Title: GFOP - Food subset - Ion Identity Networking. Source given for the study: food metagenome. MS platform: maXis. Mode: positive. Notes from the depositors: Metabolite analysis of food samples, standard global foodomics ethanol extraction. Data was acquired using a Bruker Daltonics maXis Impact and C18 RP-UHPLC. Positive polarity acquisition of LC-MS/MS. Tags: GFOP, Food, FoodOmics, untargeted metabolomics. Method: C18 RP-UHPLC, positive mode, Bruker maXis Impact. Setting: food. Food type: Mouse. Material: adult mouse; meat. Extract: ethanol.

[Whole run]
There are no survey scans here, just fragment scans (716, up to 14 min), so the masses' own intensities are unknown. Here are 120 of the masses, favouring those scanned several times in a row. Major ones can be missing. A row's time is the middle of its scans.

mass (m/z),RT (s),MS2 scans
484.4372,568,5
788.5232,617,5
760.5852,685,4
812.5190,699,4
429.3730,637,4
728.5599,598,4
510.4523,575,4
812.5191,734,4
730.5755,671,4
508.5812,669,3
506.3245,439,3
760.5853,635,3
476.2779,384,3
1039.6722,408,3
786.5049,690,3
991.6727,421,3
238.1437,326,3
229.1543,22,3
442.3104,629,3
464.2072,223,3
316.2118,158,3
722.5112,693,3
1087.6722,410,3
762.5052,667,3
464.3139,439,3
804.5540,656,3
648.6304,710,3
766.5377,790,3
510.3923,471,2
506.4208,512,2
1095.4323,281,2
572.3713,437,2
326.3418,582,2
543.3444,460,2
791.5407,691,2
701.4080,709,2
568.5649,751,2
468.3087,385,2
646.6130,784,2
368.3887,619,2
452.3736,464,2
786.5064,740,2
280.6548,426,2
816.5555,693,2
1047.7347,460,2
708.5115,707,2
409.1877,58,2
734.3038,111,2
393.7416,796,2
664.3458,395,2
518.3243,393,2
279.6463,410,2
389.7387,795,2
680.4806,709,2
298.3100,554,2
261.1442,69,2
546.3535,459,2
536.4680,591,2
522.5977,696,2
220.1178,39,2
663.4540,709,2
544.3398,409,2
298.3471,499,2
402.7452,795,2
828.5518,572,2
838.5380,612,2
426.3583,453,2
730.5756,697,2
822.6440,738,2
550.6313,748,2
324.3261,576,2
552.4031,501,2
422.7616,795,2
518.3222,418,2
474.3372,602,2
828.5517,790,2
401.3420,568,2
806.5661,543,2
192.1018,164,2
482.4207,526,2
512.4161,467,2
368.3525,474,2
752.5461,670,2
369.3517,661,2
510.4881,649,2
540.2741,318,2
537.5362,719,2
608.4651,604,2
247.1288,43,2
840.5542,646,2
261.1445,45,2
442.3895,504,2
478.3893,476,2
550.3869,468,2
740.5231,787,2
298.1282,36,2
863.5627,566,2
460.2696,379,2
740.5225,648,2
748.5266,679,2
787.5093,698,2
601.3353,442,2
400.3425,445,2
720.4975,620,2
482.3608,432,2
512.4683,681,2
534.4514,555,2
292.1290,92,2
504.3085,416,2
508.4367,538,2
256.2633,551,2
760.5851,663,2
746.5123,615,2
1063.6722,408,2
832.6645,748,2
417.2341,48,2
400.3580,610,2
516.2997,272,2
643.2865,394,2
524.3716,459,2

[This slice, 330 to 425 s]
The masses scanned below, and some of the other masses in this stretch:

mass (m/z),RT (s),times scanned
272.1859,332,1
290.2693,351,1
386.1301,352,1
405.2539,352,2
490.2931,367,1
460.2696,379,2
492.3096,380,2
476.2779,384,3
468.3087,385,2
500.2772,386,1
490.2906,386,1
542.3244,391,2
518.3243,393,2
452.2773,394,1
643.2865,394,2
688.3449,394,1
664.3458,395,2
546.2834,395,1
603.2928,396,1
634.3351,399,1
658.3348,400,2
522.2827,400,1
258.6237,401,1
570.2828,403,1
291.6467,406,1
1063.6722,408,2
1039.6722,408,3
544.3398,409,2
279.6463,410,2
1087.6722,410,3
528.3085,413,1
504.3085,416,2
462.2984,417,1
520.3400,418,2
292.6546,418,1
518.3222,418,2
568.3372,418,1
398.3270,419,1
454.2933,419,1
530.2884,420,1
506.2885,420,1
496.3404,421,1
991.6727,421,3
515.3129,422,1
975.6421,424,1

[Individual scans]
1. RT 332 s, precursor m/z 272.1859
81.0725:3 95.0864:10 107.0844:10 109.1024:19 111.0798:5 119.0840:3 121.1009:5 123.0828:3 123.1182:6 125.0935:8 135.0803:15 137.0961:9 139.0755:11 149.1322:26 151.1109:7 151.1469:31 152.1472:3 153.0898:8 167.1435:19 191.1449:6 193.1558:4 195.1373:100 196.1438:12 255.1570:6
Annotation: C14H26NO4+; most likely C14H22O4 as [M+NH4]+. No structure assigned. Estimated probability 0.95.
Fragment ions:
- 95.0864 C7H11+
- 111.0798 C7H11O+
- 121.1009 C9H13+
- 135.0803 C9H11O+
- 137.0961 C9H13O+
- 139.0755 C8H11O2+
- 149.1322 C11H17+
- 167.1435 C11H19O+
- 195.1373 C12H19O2+ (loss of C2H7NO2)
Ranked candidates for C14H22O4 [M+NH4]+:
- CCC1(C(C)C)OC(=O)C(=C(C)OC(C)=O)C1C, p=16%
- CC(C)(C)CC(C)(C)C1=CC(=O)OC1CC(=O)O, p=6%
- CCC1(CC)OC(=O)C(=C(C)OC(C)=O)C1(C)C, p=5%
- other, p=73%

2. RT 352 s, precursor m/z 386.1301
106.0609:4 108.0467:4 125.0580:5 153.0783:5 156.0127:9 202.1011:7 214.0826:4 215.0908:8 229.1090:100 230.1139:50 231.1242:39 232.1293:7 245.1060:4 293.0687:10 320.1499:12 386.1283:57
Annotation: C18H20N5O3S+; most likely C18H19N5O3S as [M+H]+. No structure assigned. Estimated probability 0.98. Class: Benzene and substituted derivatives.
Fragment ions:
- 229.1090 C12H13N4O+
- 231.1242 C12H15N4O+
- 320.1499 C18H18N5O+ (loss of H2O2S)
- 386.1283 C18H20N5O3S+ (precursor)
Ranked candidates for C18H19N5O3S [M+H]+:
- Nc1ccc(S(=O)(=O)Nc2nc3ccccc3nc2N2CCOCC2)cc1, p=11%
- other, p=89%

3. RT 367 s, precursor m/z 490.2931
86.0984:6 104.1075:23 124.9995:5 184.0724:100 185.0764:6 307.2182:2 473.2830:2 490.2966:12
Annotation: [M+H]+ of LPC 16:3, C24H44NO7P (rule-based lipid annotation).
Fragment ions:
- 104.1075 C5H14NO+
- 124.9995 C2H6O4P+
- 490.2966 C24H45NO7P+ (precursor)

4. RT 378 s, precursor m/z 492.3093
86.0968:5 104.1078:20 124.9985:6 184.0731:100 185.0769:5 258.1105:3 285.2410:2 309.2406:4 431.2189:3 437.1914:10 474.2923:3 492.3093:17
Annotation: [M+H]+ of LPC 16:2, C24H46NO7P (rule-based lipid annotation).
Fragment ions:
- 86.0968 C5H12N+
- 104.1078 C5H14NO+
- 184.0731 C5H15NO4P+
- 492.3093 C24H47NO7P+ (precursor)

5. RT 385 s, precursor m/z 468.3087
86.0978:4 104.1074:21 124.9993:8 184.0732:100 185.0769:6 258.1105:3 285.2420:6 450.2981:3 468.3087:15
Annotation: lysophosphatidylcholine; LPC 14:0; C22H46NO7P; [M+H]+.
Fragment ions:
- 104.1074 C5H14NO+
- 124.9993 C2H6O4P+
- 184.0732 C5H15NO4P+
- 285.2420 C17H33O3+
- 468.3087 C22H47NO7P+ (precursor)

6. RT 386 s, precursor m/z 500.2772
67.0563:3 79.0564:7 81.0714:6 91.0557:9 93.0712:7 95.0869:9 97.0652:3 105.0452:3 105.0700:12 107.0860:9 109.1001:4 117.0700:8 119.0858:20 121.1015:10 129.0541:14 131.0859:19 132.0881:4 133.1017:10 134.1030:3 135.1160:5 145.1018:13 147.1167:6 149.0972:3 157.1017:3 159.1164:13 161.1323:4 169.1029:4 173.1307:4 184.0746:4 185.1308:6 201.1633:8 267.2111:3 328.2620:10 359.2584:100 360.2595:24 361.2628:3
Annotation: [M+H]+ of LPE 20:5, C25H42NO7P (rule-based lipid annotation).
Fragment ions:
- 105.0700 C8H9+
- 107.0860 C8H11+
- 117.0700 C9H9+
- 119.0858 C9H11+
- 121.1015 C9H13+
- 129.0541 C6H9O3+
- 131.0859 C10H11+
- 133.1017 C10H13+
- 145.1018 C11H13+
- 147.1167 C11H15+
- 159.1164 C12H15+
- 161.1323 C12H17+
- 201.1633 C15H21+
- 359.2584 C23H35O3+

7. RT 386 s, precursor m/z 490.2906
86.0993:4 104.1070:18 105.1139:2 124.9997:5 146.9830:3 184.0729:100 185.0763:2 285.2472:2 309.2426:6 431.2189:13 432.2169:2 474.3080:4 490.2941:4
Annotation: Comes out with scan 5, and the two masses fit one molecule, C22H46NO7P, as [M+H]+ there and [M+Na]+ here. The ion is then C22H46NNaO7P+.
Fragment ions:
- 104.1070 C5H14NO+
- 309.2426 C19H33O3+
- 431.2189 C19H37NaO7P+ (loss of C3H9N)
- 490.2941 C22H46NNaO7P+ (precursor)

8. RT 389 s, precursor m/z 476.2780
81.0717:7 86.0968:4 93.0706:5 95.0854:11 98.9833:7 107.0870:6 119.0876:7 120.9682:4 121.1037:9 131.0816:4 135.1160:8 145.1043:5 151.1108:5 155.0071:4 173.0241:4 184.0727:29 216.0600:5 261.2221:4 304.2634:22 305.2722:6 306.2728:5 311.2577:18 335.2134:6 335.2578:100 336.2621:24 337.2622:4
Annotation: Ion formula C23H43NO7P+; adduct and structure open. Estimated probability 1.00. Class: Glycerophospholipids.
Fragment ions:
- 86.0968 C5H12N+
- 93.0706 C7H9+
- 95.0854 C7H11+
- 120.9682 C2H2O4P+
- 184.0727 C5H15NO4P+
- 261.2221 C18H29O+
- 304.2634 C20H34NO+
- 311.2577 C19H35O3+
- 335.2578 C21H35O3+

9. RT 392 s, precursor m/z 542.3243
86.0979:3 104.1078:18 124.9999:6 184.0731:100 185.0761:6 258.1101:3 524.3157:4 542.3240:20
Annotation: Lipid: LPC 20:5 (C28H48NO7P, [M+H]+).
Fragment ions:
- 104.1078 C5H14NO+
- 124.9999 C2H6O4P+
- 184.0731 C5H15NO4P+
- 542.3240 C28H49NO7P+ (precursor)

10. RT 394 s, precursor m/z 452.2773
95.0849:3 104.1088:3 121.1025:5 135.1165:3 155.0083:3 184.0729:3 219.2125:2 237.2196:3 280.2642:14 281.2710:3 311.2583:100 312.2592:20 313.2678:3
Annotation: Lipid: LPE 16:1 (C21H42NO7P, [M+H]+).
Fragment ions:
- 280.2642 C18H34NO+
- 311.2583 C19H35O3+

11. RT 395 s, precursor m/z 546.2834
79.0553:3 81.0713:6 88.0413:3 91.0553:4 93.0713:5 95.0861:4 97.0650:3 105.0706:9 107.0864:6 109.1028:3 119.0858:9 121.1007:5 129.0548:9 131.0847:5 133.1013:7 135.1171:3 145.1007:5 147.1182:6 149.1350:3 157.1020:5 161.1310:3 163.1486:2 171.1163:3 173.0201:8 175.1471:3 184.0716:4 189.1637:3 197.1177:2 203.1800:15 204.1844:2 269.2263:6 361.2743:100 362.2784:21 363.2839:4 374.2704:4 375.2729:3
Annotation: Ion formula C26H45NO9P+; adduct and structure open. Estimated probability 0.99. Class: Glycerophospholipids.
Fragment ions:
- 91.0553 C7H7+
- 95.0861 C7H11+
- 105.0706 C8H9+
- 107.0864 C8H11+
- 119.0858 C9H11+
- 121.1007 C9H13+
- 129.0548 C6H9O3+
- 131.0847 C10H11+
- 133.1013 C10H13+
- 145.1007 C11H13+
- 157.1020 C12H13+
- 203.1800 C15H23+
- 269.2263 C20H29+
- 361.2743 C23H37O3+
- 374.2704 C23H36NO3+

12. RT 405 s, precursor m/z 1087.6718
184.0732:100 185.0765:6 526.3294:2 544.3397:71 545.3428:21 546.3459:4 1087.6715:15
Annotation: Ion formula C56H101N2O14P2+; adduct and structure open. Estimated probability 0.95. Class: Glycerophospholipids.
Fragment ions:
- 184.0732 C5H15NO4P+
- 1087.6715 C56H101N2O14P2+ (precursor)

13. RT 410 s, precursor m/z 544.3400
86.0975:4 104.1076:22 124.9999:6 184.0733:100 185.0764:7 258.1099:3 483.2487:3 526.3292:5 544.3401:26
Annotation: LPC 20:4, C28H50NO7P, [M+H]+; lysophosphatidylcholine by its class-specific fragments.
Fragment ions:
- 104.1076 C5H14NO+
- 124.9999 C2H6O4P+
- 184.0733 C5H15NO4P+
- 526.3292 C28H49NO6P+ (loss of H2O)
- 544.3401 C28H51NO7P+ (precursor)

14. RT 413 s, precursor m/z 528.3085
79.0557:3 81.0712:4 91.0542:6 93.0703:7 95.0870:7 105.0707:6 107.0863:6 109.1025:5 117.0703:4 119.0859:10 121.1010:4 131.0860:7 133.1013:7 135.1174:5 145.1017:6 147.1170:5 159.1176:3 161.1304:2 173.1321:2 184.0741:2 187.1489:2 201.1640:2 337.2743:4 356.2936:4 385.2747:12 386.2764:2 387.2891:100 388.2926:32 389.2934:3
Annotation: [M+H]+ of LPE 22:5, C27H46NO7P (rule-based lipid annotation). The chain is known only by its carbons and double bonds.
Fragment ions:
- 91.0542 C7H7+
- 93.0703 C7H9+
- 105.0707 C8H9+
- 107.0863 C8H11+
- 119.0859 C9H11+
- 131.0860 C10H11+
- 133.1013 C10H13+
- 135.1174 C10H15+
- 145.1017 C11H13+
- 147.1170 C11H15+
- 385.2747 C25H37O3+
- 387.2891 C25H39O3+

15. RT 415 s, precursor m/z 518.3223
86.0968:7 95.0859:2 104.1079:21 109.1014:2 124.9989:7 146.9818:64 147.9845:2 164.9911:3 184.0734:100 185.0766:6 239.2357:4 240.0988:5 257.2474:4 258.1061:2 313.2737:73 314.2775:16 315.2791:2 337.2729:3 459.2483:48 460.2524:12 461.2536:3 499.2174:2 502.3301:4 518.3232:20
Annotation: Ion formula C24H50NNaO7P+; adduct and structure open. Estimated probability 1.00. Class: Glycerophospholipids.
Fragment ions:
- 86.0968 C5H12N+
- 104.1079 C5H14NO+
- 146.9818 C2H5NaO4P+
- 257.2474 C16H33O2+
- 313.2737 C19H37O3+
- 459.2483 C21H41NaO7P+ (loss of C3H9N)
- 518.3232 C24H50NNaO7P+ (precursor)

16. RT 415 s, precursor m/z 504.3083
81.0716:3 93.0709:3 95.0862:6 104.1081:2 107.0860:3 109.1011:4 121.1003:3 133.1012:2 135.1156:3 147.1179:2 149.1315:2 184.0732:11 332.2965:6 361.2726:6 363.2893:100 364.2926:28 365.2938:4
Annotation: Ion formula C25H47NO7P+; adduct and structure open. Estimated probability 1.00. Class: Glycerophospholipids.
Fragment ions:
- 95.0862 C7H11+
- 109.1011 C8H13+
- 184.0732 C5H15NO4P+
- 332.2965 C22H38NO+
- 363.2893 C23H39O3+

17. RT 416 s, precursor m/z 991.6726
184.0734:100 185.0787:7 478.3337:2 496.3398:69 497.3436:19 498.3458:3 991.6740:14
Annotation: Ion formula C48H101N2O14P2+; adduct and structure open. Estimated probability 0.98. Class: Glycerophospholipids.
Fragment ions:
- 184.0734 C5H15NO4P+
- 496.3398 C24H51NO7P+
- 991.6740 C48H101N2O14P2+ (precursor)

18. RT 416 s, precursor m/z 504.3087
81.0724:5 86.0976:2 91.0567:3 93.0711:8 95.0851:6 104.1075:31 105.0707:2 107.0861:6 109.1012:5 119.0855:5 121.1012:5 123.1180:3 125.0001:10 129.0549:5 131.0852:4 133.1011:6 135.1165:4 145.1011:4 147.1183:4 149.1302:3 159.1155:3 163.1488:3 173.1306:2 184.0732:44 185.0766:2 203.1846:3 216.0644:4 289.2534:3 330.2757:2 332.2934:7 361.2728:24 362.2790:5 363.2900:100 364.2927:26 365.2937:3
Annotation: Ion formula C25H47NO7P+; adduct and structure open. Estimated probability 0.99. Class: Glycerophospholipids.
Fragment ions:
- 95.0851 C7H11+
- 104.1075 C5H14NO+
- 107.0861 C8H11+
- 109.1012 C8H13+
- 119.0855 C9H11+
- 121.1012 C9H13+
- 125.0001 C2H6O4P+
- 129.0549 C6H9O3+
- 131.0852 C10H11+
- 133.1011 C10H13+
- 135.1165 C10H15+
- 184.0732 C5H15NO4P+
- 363.2900 C23H39O3+

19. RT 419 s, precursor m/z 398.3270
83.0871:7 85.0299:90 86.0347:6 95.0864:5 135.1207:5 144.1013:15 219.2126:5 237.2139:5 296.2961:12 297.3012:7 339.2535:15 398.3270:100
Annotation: CAR 16:1, C23H43NO4, [M+H]+; acylcarnitine by its class-specific fragments.
Fragment ions:
- 95.0864 C7H11+
- 144.1013 C7H14NO2+
- 296.2961 C19H38NO+
- 339.2535 C20H35O4+ (loss of C3H9N)
- 398.3270 C23H44NO4+ (precursor)

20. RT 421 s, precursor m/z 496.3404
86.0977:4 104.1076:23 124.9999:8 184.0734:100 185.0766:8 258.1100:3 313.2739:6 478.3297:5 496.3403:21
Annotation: LPC 16:0, C24H50NO7P, [M+H]+; lysophosphatidylcholine by its class-specific fragments.
Fragment ions:
- 104.1076 C5H14NO+
- 124.9999 C2H6O4P+
- 184.0734 C5H15NO4P+
- 313.2739 C19H37O3+
- 478.3297 C24H49NO6P+ (loss of H2O)
- 496.3403 C24H51NO7P+ (precursor)

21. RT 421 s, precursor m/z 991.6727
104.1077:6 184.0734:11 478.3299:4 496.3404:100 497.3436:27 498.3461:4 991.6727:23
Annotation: Comes out with scan 20, and the two masses fit one molecule, C24H50NO7P, as [M+H]+ there and [2M+H]+ here. So this ion is probably C48H101N2O14P2+.
Fragment ions:
- 104.1077 C5H14NO+
- 184.0734 C5H15NO4P+
- 496.3404 C24H51NO7P+
- 991.6727 C48H101N2O14P2+ (precursor)

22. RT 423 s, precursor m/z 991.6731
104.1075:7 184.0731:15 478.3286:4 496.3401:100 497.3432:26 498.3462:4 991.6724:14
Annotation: Comes out with scan 20, and together they fit one molecule, C24H50NO7P, as [M+H]+ there and [2M+H]+ here. So this ion is probably C48H101N2O14P2+.
Fragment ions:
- 104.1075 C5H14NO+
- 184.0731 C5H15NO4P+
- 478.3286 C24H49NO6P+
- 496.3401 C24H51NO7P+
- 991.6724 C48H101N2O14P2+ (precursor)

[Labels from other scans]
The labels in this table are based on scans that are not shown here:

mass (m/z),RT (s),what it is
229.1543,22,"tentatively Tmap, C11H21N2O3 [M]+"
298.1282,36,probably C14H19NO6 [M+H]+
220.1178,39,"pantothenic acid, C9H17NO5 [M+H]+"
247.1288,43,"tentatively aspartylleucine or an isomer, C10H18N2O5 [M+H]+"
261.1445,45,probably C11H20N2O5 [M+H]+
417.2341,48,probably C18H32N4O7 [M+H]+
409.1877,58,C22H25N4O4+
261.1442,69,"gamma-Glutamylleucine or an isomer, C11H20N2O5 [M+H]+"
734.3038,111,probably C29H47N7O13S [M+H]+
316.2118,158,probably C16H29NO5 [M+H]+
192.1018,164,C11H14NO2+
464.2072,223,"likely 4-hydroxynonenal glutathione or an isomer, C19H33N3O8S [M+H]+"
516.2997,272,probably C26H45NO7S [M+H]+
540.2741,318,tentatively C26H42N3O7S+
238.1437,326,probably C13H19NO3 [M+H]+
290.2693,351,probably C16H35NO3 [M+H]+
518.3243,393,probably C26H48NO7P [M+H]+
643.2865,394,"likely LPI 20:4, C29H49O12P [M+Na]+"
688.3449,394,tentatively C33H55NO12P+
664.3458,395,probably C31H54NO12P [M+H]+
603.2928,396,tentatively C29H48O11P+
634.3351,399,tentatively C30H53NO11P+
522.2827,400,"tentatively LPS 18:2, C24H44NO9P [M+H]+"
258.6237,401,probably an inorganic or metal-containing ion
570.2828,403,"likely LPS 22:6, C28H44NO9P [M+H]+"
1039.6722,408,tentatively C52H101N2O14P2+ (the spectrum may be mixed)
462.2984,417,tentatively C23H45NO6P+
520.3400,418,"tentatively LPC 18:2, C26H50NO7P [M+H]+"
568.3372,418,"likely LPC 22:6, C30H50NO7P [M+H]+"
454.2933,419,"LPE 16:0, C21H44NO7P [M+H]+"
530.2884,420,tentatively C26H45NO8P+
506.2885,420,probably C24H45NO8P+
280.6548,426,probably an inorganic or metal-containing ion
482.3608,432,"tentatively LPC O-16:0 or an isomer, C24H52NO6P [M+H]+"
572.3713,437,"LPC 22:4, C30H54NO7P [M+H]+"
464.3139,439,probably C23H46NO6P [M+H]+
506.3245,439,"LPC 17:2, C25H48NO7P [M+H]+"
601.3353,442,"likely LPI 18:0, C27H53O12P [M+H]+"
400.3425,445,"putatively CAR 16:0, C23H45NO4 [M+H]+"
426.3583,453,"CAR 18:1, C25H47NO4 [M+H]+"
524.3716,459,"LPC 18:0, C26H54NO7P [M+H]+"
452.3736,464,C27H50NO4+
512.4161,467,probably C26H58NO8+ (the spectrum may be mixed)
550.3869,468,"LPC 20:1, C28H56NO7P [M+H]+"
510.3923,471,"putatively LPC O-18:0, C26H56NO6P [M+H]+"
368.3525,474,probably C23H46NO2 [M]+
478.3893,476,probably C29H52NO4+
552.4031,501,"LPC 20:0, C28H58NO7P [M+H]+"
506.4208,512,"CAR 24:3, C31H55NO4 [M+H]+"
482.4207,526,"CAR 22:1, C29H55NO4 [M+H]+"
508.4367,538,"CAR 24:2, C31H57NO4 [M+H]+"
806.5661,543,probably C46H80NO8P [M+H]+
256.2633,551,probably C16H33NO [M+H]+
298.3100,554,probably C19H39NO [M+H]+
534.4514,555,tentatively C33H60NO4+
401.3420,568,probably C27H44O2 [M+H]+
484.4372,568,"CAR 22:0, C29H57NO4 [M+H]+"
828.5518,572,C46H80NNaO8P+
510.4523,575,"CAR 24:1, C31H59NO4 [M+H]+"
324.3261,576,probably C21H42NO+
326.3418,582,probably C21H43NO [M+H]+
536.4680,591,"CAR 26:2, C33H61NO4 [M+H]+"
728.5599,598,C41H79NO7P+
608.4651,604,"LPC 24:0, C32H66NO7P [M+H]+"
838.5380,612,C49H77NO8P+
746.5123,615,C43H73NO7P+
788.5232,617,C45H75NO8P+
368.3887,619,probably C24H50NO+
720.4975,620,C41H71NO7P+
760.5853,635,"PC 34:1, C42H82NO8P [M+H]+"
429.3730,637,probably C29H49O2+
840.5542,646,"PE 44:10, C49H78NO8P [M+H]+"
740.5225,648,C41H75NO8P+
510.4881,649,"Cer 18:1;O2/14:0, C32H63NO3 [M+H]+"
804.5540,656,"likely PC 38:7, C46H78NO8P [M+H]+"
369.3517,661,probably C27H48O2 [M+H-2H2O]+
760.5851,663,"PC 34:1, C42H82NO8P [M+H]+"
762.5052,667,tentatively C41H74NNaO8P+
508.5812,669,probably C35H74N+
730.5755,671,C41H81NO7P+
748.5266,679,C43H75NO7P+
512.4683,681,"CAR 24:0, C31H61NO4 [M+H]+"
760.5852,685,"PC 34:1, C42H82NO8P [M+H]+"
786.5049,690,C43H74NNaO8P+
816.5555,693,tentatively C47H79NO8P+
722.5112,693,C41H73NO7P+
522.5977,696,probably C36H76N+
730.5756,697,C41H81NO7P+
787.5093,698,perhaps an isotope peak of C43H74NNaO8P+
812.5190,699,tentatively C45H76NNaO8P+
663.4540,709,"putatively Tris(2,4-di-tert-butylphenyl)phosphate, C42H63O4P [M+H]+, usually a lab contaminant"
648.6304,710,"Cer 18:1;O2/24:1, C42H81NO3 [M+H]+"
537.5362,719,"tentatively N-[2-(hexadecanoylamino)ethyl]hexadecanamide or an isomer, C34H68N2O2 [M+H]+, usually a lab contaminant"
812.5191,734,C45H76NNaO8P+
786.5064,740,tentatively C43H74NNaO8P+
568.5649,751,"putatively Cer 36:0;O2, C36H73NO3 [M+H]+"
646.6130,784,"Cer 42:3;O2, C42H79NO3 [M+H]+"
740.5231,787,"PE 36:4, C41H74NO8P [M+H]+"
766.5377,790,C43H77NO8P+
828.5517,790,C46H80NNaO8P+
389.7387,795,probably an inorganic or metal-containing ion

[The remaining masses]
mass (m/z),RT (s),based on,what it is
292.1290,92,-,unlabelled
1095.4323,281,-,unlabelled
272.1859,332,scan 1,probably C14H22O4 [M+NH4]+
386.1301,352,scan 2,probably C18H19N5O3S [M+H]+
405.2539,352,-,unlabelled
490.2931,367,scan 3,"LPC 16:3, C24H44NO7P [M+H]+"
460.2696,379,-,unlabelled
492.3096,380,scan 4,"LPC 16:2, C24H46NO7P [M+H]+"
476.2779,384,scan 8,C23H43NO7P+
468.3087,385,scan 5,"LPC 14:0, C22H46NO7P [M+H]+"
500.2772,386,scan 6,"LPE 20:5, C25H42NO7P [M+H]+"
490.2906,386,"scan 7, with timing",probably [M+Na]+ of the molecule that gives 468.3087 (LPC 14:0)
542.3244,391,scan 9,"LPC 20:5, C28H48NO7P [M+H]+"
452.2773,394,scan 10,"LPE 16:1, C21H42NO7P [M+H]+"
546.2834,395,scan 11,C26H45NO9P+
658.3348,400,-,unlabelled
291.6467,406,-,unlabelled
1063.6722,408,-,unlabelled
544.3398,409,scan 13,"LPC 20:4, C28H50NO7P [M+H]+"
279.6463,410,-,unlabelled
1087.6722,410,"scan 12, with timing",probably [2M+H]+ of the molecule that gives 544.3398 (LPC 20:4)
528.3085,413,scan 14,"LPE 22:5, C27H46NO7P [M+H]+"
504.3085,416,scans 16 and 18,C25H47NO7P+
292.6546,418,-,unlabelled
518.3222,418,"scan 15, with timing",probably [M+Na]+ of the molecule that gives 496.3404 (LPC 16:0)
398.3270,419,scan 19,"CAR 16:1, C23H43NO4 [M+H]+"
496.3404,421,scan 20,"LPC 16:0, C24H50NO7P [M+H]+"
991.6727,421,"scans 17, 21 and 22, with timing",probably [2M+H]+ of the molecule that gives 496.3404 (LPC 16:0)
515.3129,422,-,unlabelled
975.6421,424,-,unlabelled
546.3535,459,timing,probably [M+Na]+ of the molecule that gives 524.3716 (LPC 18:0)
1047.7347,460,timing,probably [2M+H]+ of the molecule that gives 524.3716 (LPC 18:0)
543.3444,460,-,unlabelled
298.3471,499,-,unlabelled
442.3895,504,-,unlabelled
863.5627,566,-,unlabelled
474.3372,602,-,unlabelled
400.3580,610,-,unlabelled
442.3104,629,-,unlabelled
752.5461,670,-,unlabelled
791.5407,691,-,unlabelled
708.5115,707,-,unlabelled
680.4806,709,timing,"probably [M+NH4]+ of the molecule that gives 663.4540 (putatively Tris(2,4-di-tert-butylphenyl)phosphate), usually a lab contaminant"
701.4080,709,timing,"probably [M+K]+ of the molecule that gives 663.4540 (putatively Tris(2,4-di-tert-butylphenyl)phosphate), usually a lab contaminant"
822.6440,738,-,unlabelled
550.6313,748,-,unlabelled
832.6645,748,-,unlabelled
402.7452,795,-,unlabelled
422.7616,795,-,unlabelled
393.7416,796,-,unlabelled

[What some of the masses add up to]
- At 385 s, 2 masses probably come from one molecule, LPC 14:0 (C22H46NO7P): 468.3087 [M+H]+ and 490.2906 [M+Na]+.
- At 409 s, 2 masses probably come from one molecule, LPC 20:4 (C28H50NO7P): 544.3398 [M+H]+ and 1087.6722 [2M+H]+.
- At 421 s, 3 masses probably come from one molecule, LPC 16:0 (C24H50NO7P): 496.3404 [M+H]+, 518.3222 [M+Na]+ and 991.6727 [2M+H]+.
- At 459 s, 3 masses probably come from one molecule, LPC 18:0 (C26H54NO7P): 524.3716 [M+H]+, 546.3535 [M+Na]+ and 1047.7347 [2M+H]+.
- At 709 s, 3 masses probably come from one molecule, putatively Tris(2,4-di-tert-butylphenyl)phosphate (C42H63O4P), usually a lab contaminant: 663.4540 [M+H]+, 680.4806 [M+NH4]+ and 701.4080 [M+K]+.